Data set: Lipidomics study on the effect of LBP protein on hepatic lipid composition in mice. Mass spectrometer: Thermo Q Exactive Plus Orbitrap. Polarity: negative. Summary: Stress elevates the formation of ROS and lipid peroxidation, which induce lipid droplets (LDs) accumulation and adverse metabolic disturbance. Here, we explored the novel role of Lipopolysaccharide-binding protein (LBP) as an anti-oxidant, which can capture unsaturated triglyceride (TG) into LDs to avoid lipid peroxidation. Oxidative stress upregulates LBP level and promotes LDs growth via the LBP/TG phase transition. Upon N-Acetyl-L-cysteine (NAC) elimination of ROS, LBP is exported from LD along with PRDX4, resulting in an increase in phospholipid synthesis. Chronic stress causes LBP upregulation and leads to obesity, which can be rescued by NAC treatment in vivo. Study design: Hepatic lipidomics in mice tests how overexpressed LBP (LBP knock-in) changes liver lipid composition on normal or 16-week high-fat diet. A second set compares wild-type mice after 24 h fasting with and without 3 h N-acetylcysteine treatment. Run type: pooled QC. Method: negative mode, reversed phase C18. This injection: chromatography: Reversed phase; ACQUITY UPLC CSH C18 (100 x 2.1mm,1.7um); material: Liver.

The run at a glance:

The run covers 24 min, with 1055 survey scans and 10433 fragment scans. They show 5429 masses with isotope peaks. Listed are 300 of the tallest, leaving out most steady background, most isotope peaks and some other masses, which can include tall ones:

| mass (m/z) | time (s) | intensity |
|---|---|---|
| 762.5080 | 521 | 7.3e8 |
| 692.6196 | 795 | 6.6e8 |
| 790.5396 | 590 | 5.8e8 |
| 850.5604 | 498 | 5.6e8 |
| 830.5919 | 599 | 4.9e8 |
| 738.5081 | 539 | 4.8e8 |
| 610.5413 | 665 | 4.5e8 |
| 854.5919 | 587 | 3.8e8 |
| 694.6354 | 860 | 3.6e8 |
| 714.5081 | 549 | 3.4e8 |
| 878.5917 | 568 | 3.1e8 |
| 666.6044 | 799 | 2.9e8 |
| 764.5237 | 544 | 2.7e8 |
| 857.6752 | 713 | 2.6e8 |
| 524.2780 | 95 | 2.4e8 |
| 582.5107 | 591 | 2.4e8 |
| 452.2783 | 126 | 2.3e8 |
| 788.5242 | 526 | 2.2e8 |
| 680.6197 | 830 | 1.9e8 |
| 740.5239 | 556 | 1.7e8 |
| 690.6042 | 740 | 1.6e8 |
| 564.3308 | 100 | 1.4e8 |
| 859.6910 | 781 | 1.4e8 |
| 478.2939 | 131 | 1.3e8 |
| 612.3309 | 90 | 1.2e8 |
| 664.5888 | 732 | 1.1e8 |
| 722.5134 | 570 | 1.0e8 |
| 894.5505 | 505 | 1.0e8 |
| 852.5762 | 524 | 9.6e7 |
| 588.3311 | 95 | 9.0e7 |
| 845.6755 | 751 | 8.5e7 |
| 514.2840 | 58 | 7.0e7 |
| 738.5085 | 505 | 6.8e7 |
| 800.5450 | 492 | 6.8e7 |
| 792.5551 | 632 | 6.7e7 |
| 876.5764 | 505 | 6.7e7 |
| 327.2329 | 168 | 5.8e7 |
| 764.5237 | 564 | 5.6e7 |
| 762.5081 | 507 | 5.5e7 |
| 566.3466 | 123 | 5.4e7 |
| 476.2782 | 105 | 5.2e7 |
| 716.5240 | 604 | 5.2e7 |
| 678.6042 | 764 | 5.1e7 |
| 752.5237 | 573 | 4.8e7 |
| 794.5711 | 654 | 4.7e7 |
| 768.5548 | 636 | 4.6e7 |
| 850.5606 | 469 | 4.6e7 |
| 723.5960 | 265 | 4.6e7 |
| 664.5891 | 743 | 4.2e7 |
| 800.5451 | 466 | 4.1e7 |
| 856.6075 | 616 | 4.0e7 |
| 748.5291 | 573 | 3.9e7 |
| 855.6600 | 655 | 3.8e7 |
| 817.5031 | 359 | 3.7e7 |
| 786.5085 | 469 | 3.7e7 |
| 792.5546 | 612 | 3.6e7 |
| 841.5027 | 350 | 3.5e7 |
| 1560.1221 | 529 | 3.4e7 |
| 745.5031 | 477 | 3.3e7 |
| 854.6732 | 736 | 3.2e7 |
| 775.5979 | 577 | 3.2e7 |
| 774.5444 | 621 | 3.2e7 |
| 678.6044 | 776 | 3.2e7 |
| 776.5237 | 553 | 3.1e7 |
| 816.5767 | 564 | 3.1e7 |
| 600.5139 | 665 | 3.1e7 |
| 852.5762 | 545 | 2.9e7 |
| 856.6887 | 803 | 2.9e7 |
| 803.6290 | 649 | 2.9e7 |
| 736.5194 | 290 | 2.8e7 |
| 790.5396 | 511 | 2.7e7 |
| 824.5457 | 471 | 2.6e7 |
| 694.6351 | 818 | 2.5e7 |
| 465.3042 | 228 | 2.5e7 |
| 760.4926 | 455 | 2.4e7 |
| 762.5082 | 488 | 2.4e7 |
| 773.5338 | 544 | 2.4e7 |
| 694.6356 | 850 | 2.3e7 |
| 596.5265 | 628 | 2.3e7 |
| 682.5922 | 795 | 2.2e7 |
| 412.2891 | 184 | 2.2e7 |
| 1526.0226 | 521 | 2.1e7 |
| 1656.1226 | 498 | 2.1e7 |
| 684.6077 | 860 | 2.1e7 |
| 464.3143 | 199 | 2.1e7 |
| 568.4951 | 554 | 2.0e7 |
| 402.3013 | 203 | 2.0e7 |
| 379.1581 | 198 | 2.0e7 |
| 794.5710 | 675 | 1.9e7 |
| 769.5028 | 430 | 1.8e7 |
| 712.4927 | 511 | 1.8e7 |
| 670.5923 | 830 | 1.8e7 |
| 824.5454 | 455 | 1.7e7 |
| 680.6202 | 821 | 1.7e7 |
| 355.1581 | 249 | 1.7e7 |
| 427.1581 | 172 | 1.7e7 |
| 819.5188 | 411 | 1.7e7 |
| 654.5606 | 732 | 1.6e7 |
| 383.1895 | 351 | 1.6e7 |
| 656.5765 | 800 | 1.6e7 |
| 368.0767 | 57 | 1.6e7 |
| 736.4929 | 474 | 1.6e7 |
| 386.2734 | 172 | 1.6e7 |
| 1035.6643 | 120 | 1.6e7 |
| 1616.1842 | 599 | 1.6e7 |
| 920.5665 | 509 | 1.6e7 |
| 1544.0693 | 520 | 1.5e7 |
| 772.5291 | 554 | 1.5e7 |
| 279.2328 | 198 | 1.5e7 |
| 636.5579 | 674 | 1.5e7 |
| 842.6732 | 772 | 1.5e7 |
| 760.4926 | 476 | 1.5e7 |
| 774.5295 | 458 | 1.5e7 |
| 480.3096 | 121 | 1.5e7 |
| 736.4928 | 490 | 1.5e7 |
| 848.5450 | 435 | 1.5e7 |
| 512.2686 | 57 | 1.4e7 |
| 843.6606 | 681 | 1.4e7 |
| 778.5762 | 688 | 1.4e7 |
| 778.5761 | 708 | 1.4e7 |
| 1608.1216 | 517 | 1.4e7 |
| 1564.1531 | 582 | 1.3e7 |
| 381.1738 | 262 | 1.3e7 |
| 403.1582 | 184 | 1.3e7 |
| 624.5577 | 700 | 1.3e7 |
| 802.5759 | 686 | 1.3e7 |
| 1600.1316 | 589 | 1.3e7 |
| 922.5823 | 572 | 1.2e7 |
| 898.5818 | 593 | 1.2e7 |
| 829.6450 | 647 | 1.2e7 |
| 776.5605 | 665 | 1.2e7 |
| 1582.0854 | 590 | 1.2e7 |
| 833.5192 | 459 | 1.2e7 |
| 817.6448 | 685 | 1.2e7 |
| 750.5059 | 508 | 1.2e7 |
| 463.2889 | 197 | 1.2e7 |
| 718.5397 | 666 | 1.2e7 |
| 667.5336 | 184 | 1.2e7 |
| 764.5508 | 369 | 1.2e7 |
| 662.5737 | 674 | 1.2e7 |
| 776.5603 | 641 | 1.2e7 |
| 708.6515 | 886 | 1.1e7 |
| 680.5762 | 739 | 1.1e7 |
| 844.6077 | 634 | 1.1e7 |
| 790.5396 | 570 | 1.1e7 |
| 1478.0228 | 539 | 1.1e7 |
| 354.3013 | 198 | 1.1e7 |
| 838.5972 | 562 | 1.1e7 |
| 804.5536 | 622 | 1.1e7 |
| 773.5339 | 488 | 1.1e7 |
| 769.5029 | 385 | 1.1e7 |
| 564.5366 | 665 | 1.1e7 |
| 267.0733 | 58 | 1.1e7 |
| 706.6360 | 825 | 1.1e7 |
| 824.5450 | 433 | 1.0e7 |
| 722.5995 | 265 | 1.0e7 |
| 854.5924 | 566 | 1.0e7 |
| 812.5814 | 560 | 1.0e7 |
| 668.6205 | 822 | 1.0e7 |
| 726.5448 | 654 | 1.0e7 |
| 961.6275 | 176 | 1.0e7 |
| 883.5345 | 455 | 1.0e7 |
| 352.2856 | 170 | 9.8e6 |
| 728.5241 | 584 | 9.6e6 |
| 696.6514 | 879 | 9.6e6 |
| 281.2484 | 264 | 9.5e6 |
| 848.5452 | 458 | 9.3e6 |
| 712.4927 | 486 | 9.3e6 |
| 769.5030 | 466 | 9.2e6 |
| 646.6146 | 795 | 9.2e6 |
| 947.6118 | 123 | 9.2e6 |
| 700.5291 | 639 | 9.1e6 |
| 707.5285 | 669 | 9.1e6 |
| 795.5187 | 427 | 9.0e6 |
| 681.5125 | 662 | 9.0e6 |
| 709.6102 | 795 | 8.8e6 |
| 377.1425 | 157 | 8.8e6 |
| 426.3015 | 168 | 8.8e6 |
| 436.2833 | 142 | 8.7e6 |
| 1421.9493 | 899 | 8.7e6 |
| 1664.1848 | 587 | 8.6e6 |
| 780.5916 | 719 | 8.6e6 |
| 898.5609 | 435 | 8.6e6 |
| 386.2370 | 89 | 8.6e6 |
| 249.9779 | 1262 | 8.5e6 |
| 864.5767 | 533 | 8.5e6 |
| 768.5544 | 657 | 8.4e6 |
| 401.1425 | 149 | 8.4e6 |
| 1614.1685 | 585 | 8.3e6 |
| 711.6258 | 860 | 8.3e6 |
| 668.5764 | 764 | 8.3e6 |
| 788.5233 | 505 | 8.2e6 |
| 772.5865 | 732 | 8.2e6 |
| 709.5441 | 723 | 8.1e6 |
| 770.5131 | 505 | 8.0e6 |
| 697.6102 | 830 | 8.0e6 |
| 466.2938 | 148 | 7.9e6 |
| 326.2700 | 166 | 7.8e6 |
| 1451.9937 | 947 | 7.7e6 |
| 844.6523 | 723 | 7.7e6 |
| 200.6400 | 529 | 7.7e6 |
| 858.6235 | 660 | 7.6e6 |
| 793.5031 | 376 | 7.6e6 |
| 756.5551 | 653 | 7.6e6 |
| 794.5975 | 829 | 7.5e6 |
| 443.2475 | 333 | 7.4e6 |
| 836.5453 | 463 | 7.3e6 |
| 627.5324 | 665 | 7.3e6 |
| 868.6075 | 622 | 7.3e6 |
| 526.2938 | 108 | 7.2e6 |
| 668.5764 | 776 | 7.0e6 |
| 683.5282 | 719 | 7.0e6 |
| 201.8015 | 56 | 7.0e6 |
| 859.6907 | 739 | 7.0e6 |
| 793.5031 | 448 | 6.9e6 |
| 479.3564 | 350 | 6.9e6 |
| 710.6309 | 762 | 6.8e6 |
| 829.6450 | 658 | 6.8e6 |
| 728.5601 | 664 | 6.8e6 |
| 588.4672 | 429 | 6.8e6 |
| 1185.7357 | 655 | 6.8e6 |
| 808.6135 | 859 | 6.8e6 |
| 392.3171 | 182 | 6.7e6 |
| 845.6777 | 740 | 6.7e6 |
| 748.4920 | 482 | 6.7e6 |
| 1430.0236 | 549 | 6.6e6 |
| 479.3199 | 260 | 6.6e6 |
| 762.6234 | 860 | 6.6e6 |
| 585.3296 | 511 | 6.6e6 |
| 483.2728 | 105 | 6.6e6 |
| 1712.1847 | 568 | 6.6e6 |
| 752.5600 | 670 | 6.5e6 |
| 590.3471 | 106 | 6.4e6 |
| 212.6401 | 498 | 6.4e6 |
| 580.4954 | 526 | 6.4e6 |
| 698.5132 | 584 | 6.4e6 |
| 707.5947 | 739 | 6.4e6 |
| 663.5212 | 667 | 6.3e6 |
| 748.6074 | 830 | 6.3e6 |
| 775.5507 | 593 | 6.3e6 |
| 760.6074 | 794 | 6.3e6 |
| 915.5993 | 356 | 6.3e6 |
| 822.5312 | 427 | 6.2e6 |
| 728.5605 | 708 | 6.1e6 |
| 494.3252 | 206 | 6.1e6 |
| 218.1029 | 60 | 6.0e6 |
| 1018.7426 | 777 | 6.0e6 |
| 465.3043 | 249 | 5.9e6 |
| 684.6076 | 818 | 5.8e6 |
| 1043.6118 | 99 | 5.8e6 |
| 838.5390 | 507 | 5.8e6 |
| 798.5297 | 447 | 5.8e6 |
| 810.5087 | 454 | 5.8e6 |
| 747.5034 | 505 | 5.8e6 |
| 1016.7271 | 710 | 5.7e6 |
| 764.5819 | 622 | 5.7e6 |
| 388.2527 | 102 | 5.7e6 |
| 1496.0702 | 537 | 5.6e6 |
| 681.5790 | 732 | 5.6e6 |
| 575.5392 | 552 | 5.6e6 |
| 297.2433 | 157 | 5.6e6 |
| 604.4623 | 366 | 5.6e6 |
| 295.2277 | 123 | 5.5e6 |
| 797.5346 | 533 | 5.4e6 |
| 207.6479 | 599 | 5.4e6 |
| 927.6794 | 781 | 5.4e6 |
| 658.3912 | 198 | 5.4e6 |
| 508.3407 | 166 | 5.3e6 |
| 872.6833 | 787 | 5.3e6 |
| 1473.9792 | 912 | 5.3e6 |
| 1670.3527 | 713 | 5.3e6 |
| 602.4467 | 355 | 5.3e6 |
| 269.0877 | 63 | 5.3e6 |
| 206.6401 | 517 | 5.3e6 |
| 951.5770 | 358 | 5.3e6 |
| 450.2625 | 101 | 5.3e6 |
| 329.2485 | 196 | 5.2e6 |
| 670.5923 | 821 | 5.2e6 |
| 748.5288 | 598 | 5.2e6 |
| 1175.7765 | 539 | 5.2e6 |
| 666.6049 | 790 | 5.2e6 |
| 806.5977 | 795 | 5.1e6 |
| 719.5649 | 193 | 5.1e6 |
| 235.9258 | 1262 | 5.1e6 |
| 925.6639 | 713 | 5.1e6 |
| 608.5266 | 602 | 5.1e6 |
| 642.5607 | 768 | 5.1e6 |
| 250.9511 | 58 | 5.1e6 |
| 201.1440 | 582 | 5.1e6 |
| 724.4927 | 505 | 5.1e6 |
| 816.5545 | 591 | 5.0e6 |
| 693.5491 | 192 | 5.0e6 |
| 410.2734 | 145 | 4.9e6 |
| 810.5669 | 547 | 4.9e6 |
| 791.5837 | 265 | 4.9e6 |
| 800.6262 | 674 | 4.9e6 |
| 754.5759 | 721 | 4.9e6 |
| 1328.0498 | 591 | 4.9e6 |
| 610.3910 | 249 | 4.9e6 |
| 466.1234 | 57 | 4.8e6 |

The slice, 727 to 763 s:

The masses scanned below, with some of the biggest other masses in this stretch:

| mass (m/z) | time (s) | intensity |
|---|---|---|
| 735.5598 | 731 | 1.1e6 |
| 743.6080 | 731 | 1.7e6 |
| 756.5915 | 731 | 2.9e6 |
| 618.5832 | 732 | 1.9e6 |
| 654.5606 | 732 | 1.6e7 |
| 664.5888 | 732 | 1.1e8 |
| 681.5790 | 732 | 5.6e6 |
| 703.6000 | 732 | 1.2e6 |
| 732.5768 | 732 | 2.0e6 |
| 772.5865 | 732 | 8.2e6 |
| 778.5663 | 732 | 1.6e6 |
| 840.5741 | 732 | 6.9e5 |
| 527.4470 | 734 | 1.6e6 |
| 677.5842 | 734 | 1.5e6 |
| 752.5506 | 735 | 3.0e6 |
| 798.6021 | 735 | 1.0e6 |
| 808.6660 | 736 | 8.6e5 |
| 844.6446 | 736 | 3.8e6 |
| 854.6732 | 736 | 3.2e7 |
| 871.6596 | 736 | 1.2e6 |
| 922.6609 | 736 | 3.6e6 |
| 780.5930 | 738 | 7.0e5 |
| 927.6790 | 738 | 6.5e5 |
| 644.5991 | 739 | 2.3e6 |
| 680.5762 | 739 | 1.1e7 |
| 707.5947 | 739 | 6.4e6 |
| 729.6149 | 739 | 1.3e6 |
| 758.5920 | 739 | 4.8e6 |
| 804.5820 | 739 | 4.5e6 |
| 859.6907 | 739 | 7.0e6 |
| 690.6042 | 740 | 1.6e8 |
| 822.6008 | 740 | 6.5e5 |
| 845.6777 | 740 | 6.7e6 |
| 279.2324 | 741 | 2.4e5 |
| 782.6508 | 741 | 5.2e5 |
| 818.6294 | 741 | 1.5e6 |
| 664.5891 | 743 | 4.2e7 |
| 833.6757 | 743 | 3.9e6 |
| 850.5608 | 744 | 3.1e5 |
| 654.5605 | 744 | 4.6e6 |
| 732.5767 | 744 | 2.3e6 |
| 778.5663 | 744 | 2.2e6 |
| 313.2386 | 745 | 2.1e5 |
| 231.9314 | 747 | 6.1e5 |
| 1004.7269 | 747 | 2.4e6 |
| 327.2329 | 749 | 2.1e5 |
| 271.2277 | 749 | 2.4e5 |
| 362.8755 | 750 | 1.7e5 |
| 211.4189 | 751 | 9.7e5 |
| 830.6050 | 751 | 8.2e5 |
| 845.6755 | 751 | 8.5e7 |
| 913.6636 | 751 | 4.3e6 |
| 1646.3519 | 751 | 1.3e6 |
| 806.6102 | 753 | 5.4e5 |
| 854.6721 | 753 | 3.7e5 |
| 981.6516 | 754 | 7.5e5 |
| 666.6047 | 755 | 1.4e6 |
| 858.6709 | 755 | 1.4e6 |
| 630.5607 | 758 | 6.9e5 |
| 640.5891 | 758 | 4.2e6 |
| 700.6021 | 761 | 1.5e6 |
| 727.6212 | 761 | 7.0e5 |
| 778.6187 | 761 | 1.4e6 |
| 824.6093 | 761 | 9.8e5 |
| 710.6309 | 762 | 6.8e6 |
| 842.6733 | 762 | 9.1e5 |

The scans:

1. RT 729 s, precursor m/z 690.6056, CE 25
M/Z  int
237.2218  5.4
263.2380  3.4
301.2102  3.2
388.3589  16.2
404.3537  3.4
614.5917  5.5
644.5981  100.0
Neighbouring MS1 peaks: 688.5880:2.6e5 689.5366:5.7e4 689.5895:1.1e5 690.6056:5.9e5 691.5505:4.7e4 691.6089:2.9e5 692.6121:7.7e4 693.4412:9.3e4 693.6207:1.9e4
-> The ion is C43H80NO5-.
Peak formulas, by exact mass: 237.2218 C16H29O-; 388.3589 C26H46NO-; 644.5981 C42H78NO3- loss of CH2O2

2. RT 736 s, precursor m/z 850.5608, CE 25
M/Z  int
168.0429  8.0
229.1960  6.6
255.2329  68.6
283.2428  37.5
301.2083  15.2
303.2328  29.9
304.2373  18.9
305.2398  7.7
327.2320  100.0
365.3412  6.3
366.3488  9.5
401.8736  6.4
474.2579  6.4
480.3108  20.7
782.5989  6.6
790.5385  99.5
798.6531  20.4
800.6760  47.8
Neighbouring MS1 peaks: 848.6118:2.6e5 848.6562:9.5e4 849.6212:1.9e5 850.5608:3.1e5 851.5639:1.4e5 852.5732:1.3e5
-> phosphatidylcholine; PC 16:0_22:6; C46H80NO8P; [M+HCOO]-.
Peak formulas, by exact mass: 168.0429 C4H11NO4P-; 229.1960 C17H25-; 255.2329 C16H31O2-; 283.2428 C21H31-; 303.2328 C20H31O2-; 327.2320 C22H31O2-; 365.3412 C24H45O2-; 480.3108 C30H42NO4-; 790.5385 C45H77NO8P- loss of C2H4O2

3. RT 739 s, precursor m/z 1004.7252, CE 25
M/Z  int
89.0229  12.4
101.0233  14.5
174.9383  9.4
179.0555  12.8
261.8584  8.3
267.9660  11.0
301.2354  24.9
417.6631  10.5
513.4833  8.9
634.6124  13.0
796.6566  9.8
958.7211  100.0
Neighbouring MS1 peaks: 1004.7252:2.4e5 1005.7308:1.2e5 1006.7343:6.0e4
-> Best ion formula, uncertain: C54H102NO15-.
Peak formulas, by exact mass: 179.0555 C6H11O6-; 634.6124 C41H80NO3-; 958.7211 C53H100NO13- loss of CH2O2

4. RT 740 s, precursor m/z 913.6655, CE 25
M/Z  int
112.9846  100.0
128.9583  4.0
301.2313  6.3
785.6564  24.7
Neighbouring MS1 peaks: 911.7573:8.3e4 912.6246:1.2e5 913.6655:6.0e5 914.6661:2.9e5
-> Best ion formula, uncertain: C48H95N2NaO10P-. This ion alone may not settle the call.
Peak formulas, by exact mass: 112.9846 C2H2NaO4-

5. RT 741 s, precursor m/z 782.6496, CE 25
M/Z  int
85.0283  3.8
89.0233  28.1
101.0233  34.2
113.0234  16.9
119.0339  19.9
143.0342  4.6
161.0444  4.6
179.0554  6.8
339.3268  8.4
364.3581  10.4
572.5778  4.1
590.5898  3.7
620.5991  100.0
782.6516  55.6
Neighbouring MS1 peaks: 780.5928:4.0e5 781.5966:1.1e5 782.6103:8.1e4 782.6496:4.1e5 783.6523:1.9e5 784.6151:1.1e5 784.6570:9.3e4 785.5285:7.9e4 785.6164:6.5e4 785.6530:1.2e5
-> [M-H]- of HexCer 40:1;O2, C46H89NO8.
Peak formulas, by exact mass: 113.0234 C5H5O3-; 119.0339 C4H7O4-; 143.0342 C6H7O4-; 161.0444 C6H9O5-; 179.0554 C6H11O6-; 339.3268 C22H43O2-; 364.3581 C24H46NO-; 572.5778 C39H74NO-; 620.5991 C40H78NO3-; 782.6516 C46H88NO8- (precursor)

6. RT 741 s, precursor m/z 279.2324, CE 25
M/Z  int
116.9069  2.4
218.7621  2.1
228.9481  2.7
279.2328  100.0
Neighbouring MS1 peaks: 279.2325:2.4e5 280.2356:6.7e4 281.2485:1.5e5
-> The ion is C18H31O2-. Possibly formed in the source.

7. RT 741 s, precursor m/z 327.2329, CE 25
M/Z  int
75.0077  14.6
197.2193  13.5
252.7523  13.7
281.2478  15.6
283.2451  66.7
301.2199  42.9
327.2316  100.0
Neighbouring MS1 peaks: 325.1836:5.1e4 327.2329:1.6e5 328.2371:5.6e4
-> Best ion formula, uncertain: C22H31O2-. A better scan would help confirm this.

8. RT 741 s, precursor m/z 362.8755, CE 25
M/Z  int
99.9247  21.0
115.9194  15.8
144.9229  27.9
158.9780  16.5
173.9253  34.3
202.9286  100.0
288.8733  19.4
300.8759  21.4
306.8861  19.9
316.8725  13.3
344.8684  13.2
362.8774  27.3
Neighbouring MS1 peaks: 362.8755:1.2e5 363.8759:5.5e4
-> Reads as inorganic or metal-containing ion.

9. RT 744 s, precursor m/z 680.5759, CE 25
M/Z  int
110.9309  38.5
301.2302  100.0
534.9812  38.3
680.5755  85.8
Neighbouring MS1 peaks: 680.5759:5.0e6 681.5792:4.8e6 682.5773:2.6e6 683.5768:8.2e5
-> This mass peaks at the same time as that of scan 1, and the two masses fit one molecule, C42H79NO3, as [M+HCOO]- there and [M+Cl]- here. Tentatively the lipid Cer 42:3;O2 (C42H79NO3, [M+Cl]-). This ion alone may not settle the call.
Peak formulas, by exact mass: 301.2302 C18H34ClO-; 680.5755 C42H79ClNO3- (precursor)

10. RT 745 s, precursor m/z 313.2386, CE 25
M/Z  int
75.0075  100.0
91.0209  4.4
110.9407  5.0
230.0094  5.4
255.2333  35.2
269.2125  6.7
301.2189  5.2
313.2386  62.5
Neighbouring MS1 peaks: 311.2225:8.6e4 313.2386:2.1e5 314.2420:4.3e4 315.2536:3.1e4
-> C18H33O4-; most likely C18H34O4 as [M-H]-. No structure assigned.

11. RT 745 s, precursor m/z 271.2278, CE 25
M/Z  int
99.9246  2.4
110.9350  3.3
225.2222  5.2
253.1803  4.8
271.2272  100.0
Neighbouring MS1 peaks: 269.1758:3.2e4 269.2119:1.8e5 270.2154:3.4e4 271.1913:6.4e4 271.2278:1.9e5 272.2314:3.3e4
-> Best ion formula, uncertain: C16H31O3-.

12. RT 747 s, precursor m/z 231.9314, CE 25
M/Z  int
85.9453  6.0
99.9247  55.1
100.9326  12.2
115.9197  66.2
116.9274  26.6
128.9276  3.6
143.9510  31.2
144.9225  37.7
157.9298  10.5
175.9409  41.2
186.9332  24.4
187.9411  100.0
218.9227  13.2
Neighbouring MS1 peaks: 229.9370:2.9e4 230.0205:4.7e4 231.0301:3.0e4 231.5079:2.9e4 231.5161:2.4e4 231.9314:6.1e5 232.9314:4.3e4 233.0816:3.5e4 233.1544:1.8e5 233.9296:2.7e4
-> Reads as inorganic or metal-containing ion.

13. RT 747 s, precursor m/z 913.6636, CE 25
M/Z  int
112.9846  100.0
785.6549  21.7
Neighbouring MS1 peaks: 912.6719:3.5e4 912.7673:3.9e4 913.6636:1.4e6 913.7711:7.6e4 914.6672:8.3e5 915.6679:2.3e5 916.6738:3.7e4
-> Best ion formula, uncertain: C48H95N2NaO10P-. This ion alone may not settle the call.
Peak formulas, by exact mass: 112.9846 C2H2NaO4-; 785.6549 C45H90N2O6P-

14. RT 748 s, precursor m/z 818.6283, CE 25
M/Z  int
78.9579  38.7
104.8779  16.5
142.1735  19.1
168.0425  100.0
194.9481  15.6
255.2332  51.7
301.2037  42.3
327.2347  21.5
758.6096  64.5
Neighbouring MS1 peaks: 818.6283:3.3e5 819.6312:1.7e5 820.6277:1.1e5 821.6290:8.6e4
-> Appears at about the same time as scan 5, and together they fit one molecule, C46H89NO8, as [M-H]- there and [M+Cl]- here. From this scan alone: Best ion formula, uncertain: C45H89NO9P-. Likely class: Glycerophospholipids.
Peak formulas, by exact mass: 168.0425 C4H11NO4P-; 255.2332 C16H31O2-; 301.2037 C19H27NO2-•

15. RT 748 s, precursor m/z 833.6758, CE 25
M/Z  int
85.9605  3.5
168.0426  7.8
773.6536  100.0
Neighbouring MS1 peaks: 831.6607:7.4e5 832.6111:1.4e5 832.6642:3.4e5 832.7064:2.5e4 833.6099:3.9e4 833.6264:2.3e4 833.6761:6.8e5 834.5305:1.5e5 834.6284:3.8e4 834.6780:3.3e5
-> Lipid: SM 40:0;O2 (C45H93N2O6P, [M+HCOO]-).
Peak formulas, by exact mass: 168.0426 C4H11NO4P-; 773.6536 C44H90N2O6P- loss of C2H4O2

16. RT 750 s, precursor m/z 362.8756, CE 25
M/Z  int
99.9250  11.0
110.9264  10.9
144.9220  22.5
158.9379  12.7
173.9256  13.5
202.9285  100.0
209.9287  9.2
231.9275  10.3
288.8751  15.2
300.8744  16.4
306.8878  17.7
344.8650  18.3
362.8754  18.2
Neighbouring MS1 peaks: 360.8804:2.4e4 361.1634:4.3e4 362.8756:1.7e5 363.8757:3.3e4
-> Reads as inorganic or metal-containing ion.

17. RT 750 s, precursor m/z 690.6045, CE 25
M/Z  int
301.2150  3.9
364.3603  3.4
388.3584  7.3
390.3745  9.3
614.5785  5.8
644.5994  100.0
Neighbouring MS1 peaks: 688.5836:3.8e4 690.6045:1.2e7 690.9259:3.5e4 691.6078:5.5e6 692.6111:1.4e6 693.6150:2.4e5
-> Appears at about the same time as scan 9, and the two masses fit one molecule, C42H79NO3, as [M+Cl]- there and [M+HCOO]- here. So this ion is probably C43H80NO5-.
Peak formulas, by exact mass: 388.3584 C26H46NO-; 390.3745 C26H48NO-; 644.5994 C42H78NO3- loss of CH2O2

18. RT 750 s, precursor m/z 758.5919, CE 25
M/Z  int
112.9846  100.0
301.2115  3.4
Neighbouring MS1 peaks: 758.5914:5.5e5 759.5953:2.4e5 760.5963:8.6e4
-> Appears at about the same time as scan 9, and the two masses fit one molecule, C42H79NO3, as [M+Cl]- there and [M+CF3COO]- here. Without that clue: Best ion formula, uncertain: C44H81NNaO7-. This ion alone may not settle the call.
Peak formulas, by exact mass: 112.9846 C2H2NaO4-

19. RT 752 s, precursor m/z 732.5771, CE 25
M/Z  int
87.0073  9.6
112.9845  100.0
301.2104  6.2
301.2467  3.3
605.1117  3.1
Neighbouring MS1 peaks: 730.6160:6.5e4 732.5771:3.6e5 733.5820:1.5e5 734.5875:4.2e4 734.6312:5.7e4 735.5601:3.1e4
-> The ion is C42H77F3NO5-. This ion alone may not settle the call.
Peak formulas, by exact mass: 112.9845 C2F3O2-

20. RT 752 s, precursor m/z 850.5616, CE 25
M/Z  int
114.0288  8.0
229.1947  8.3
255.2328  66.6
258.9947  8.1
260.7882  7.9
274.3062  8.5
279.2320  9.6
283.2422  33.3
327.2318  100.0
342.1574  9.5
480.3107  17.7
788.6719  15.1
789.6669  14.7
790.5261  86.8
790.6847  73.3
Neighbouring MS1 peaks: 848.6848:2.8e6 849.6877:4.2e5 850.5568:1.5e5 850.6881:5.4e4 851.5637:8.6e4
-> C47H81NO10P-; most likely C46H80NO8P as [M+HCOO]-. No structure assigned. Likely class: Glycerophospholipids.
Peak formulas, by exact mass: 255.2328 C16H31O2-; 279.2320 C18H31O2-; 283.2422 C21H31-; 327.2318 C22H31O2-; 480.3107 C30H42NO4-

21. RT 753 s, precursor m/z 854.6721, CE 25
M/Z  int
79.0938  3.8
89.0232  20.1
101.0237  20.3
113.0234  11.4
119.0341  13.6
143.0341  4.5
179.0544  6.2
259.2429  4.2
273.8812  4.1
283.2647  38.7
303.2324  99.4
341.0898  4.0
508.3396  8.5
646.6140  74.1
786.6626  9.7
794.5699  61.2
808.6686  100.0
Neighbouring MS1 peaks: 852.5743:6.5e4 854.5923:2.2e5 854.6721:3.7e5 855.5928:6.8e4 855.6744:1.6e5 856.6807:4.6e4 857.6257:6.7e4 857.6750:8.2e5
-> The ion is C49H92NO10-.
Peak formulas, by exact mass: 101.0237 C4H5O3-; 113.0234 C5H5O3-; 119.0341 C4H7O4-; 143.0341 C6H7O4-; 259.2429 C19H31-; 283.2647 C18H35O2-; 303.2324 C20H31O2-; 646.6140 C42H80NO3-; 808.6686 C48H90NO8- loss of CH2O2

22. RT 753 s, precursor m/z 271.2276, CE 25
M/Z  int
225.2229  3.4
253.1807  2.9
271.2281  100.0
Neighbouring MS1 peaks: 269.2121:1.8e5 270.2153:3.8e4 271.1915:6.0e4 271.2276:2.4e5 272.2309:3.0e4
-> Best ion formula, uncertain: C16H31O3-. A better scan would help confirm this.
Peak formulas, by exact mass: 225.2229 C15H29O- loss of CH2O2; 271.2281 C16H31O3- (precursor)

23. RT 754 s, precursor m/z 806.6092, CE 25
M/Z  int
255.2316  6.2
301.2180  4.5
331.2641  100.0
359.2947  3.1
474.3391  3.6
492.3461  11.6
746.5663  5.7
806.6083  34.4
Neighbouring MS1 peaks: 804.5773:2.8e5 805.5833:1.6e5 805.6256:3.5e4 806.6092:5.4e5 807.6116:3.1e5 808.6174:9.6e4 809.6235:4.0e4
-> Tentatively the lipid PE O-42:5 (C47H86NO7P, [M-H]-).
Peak formulas, by exact mass: 301.2180 C20H29O2-; 331.2641 C22H35O2-; 492.3461 C25H51NO6P-; 806.6083 C47H85NO7P- (precursor)

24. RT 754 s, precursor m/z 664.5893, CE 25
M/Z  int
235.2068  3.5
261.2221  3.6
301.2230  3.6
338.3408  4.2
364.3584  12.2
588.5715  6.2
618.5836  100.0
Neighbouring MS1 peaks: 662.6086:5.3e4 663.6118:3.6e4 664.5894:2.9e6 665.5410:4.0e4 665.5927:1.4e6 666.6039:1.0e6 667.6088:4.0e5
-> The ion is C41H78NO5-.
Peak formulas, by exact mass: 364.3584 C24H46NO-; 588.5715 C39H74NO2- loss of C2H4O3; 618.5836 C40H76NO3- loss of CH2O2

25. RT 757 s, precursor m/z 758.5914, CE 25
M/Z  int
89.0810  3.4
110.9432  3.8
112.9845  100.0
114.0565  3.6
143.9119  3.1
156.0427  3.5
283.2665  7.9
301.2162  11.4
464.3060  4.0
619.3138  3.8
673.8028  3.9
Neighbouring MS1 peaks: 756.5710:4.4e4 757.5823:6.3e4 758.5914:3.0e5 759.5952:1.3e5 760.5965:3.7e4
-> This mass peaks at the same time as that of scan 9, and the two masses fit one molecule, C42H79NO3, as [M+Cl]- there and [M+CF3COO]- here. Going by this scan only: Best ion formula, uncertain: C44H81NNaO7-. This ion alone may not settle the call.

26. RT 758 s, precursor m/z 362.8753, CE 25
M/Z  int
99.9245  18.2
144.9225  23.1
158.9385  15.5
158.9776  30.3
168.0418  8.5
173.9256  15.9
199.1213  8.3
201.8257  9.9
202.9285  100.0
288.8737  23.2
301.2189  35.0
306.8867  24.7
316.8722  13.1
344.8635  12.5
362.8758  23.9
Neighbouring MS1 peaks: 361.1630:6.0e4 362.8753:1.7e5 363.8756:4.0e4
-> Reads as inorganic or metal-containing ion.

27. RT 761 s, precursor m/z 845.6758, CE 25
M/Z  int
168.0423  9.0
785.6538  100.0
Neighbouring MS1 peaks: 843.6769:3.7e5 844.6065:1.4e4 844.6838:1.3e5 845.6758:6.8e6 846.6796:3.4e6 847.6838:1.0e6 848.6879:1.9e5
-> C47H94N2O8P-; most likely C46H93N2O6P as [M+HCOO]-. No structure assigned. Likely class: Sphingolipids.
Peak formulas, by exact mass: 168.0423 C4H11NO4P-; 785.6538 C45H90N2O6P- loss of C2H4O2

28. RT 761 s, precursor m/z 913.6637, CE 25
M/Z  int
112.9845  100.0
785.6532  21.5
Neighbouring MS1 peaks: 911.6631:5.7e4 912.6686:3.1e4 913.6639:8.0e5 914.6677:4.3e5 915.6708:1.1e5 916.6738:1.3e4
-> Elutes with scan 27, and together they fit one molecule, C46H93N2O6P, as [M+HCOO]- there and [M+HCOO+HCOONa]- here. So this ion is probably C48H95N2NaO10P-.
Peak formulas, by exact mass: 112.9845 C2H2NaO4-

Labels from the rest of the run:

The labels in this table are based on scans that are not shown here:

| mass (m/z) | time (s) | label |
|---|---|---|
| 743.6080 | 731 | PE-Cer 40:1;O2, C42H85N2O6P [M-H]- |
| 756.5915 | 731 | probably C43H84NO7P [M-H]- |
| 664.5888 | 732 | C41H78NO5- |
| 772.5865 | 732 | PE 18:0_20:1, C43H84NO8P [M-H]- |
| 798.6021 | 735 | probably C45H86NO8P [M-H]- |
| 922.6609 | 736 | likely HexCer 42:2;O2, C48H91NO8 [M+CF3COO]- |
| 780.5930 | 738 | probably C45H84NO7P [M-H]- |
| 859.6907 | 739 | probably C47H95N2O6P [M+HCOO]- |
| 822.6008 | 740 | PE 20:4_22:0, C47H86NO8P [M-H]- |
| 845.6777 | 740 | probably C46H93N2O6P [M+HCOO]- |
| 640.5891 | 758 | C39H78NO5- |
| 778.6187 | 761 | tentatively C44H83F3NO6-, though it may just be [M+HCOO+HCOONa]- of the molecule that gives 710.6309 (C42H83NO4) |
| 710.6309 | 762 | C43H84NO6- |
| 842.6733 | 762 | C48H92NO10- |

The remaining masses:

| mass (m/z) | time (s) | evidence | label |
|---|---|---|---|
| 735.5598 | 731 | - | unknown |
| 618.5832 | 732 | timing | probably [M-H]- of the molecule that gives 664.5888 (C40H77NO3) |
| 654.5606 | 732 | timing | probably [M+Cl]- of the molecule that gives 664.5888 (C40H77NO3) |
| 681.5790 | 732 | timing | probably [M+NO3]- of the molecule that gives 664.5888 (C40H77NO3) |
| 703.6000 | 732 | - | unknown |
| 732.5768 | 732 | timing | probably [M+HCOO+HCOONa]- of the molecule that gives 664.5888 (C40H77NO3) |
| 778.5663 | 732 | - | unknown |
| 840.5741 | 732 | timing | probably [M-H+HCOONa]- of the molecule that gives 772.5865 (PE 18:0_20:1) |
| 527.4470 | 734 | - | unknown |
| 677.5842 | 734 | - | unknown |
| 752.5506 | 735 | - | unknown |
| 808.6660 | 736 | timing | probably [M-H]- of the molecule that gives 922.6609 (likely HexCer 42:2;O2) |
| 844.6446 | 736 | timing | probably [M+Cl]- of the molecule that gives 922.6609 (likely HexCer 42:2;O2) |
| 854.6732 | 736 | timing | probably [M+HCOO]- of the molecule that gives 922.6609 (likely HexCer 42:2;O2) |
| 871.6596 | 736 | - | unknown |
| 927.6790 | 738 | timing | probably [M+HCOO+HCOONa]- of the molecule that gives 859.6907 (C47H95N2O6P) |
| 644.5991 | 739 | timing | probably [M-H]- of the molecule that gives 680.5762 (tentatively Cer 42:3;O2) |
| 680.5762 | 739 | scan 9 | tentatively Cer 42:3;O2, C42H79NO3 [M+Cl]- |
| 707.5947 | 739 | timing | probably [M+NO3]- of the molecule that gives 680.5762 (tentatively Cer 42:3;O2) |
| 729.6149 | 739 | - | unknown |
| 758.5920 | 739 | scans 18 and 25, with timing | tentatively C44H81NNaO7-, though it may just be [M+CF3COO]- of the molecule that gives 680.5762 (tentatively Cer 42:3;O2) |
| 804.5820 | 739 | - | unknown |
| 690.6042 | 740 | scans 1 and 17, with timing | probably [M+HCOO]- of the molecule that gives 680.5762 (tentatively Cer 42:3;O2) |
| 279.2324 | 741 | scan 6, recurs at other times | probably C18H31O2- (perhaps background, or a peak's tail) |
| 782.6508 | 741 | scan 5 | HexCer 40:1;O2, C46H89NO8 [M-H]- |
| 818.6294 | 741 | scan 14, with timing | tentatively C45H89NO9P-, though it may just be [M+Cl]- of the molecule that gives 782.6508 (HexCer 40:1;O2) |
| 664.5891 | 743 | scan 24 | C41H78NO5-, which with 654.5605 fits [M+HCOO]- of C40H77NO3 |
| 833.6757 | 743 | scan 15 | SM 40:0;O2, C45H93N2O6P [M+HCOO]- |
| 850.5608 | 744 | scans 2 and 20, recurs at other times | PC 16:0_22:6, C46H80NO8P [M+HCOO]- (perhaps background, or a peak's tail) |
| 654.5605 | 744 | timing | probably [M+Cl]- of the molecule that gives 664.5891 (C40H77NO3) |
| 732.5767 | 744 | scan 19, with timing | probably C42H77F3NO5-, though it may just be [M+HCOO+HCOONa]- of the molecule that gives 664.5891 (C40H77NO3) |
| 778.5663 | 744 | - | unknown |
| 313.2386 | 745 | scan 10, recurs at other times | probably C18H34O4 [M-H]- (perhaps background, or a peak's tail) |
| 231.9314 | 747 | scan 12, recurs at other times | probably an inorganic or metal-containing ion (perhaps background, or a peak's tail) |
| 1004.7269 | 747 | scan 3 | tentatively C54H102NO15- |
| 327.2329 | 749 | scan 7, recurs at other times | tentatively C22H31O2- (perhaps background, or a peak's tail) |
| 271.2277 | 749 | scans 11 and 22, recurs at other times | tentatively C16H31O3- (perhaps background, or a peak's tail) |
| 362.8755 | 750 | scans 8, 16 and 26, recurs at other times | probably an inorganic or metal-containing ion (perhaps background, or a peak's tail) |
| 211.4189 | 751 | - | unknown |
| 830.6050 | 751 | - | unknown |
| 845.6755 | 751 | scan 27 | probably C46H93N2O6P [M+HCOO]- |
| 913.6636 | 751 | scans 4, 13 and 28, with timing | probably [M+HCOO+HCOONa]- of the molecule that gives 845.6755 (C46H93N2O6P) |
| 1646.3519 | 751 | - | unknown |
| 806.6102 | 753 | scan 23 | tentatively PE O-42:5, C47H86NO7P [M-H]- |
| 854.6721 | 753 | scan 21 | C49H92NO10- |
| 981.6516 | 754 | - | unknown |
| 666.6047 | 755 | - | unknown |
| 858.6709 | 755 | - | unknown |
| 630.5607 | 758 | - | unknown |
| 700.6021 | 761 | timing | probably [M+Cl]- of the molecule that gives 710.6309 (C42H83NO4) |
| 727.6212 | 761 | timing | probably [M+NO3]- of the molecule that gives 710.6309 (C42H83NO4) |
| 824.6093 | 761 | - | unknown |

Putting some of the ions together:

- At 732 s, 2 masses probably come from one molecule, PE 18:0_20:1 (C43H84NO8P): 772.5865 [M-H]- and 840.5741 [M-H+HCOONa]-.
- At 732 s, 5 masses probably come from one molecule, C40H77NO3: 664.5888 [M+HCOO]-, 618.5832 [M-H]-, 654.5606 [M+Cl]-, 681.5790 [M+NO3]- and 732.5768 [M+HCOO+HCOONa]-.
- At 736 s, 4 masses probably come from one molecule, likely HexCer 42:2;O2 (C48H91NO8): 922.6609 [M+CF3COO]-, 808.6660 [M-H]-, 854.6732 [M+HCOO]- and 844.6446 [M+Cl]-.
- At 739 s, 4 masses probably come from one molecule, tentatively Cer 42:3;O2 (C42H79NO3): 680.5762 [M+Cl]-, 644.5991 [M-H]-, 690.6042 [M+HCOO]- and 707.5947 [M+NO3]-.
- At 739 s, 2 masses probably come from one molecule, C47H95N2O6P: 859.6907 [M+HCOO]- and 927.6790 [M+HCOO+HCOONa]-.
- At 743 s, 2 masses probably come from one molecule, C40H77NO3: 664.5891 [M+HCOO]- and 654.5605 [M+Cl]-.
- At 751 s, 2 masses probably come from one molecule, C46H93N2O6P: 845.6755 [M+HCOO]- and 913.6636 [M+HCOO+HCOONa]-.
- At 762 s, 3 masses probably come from one molecule, C42H83NO4: 710.6309 [M+HCOO]-, 700.6021 [M+Cl]- and 727.6212 [M+NO3]-.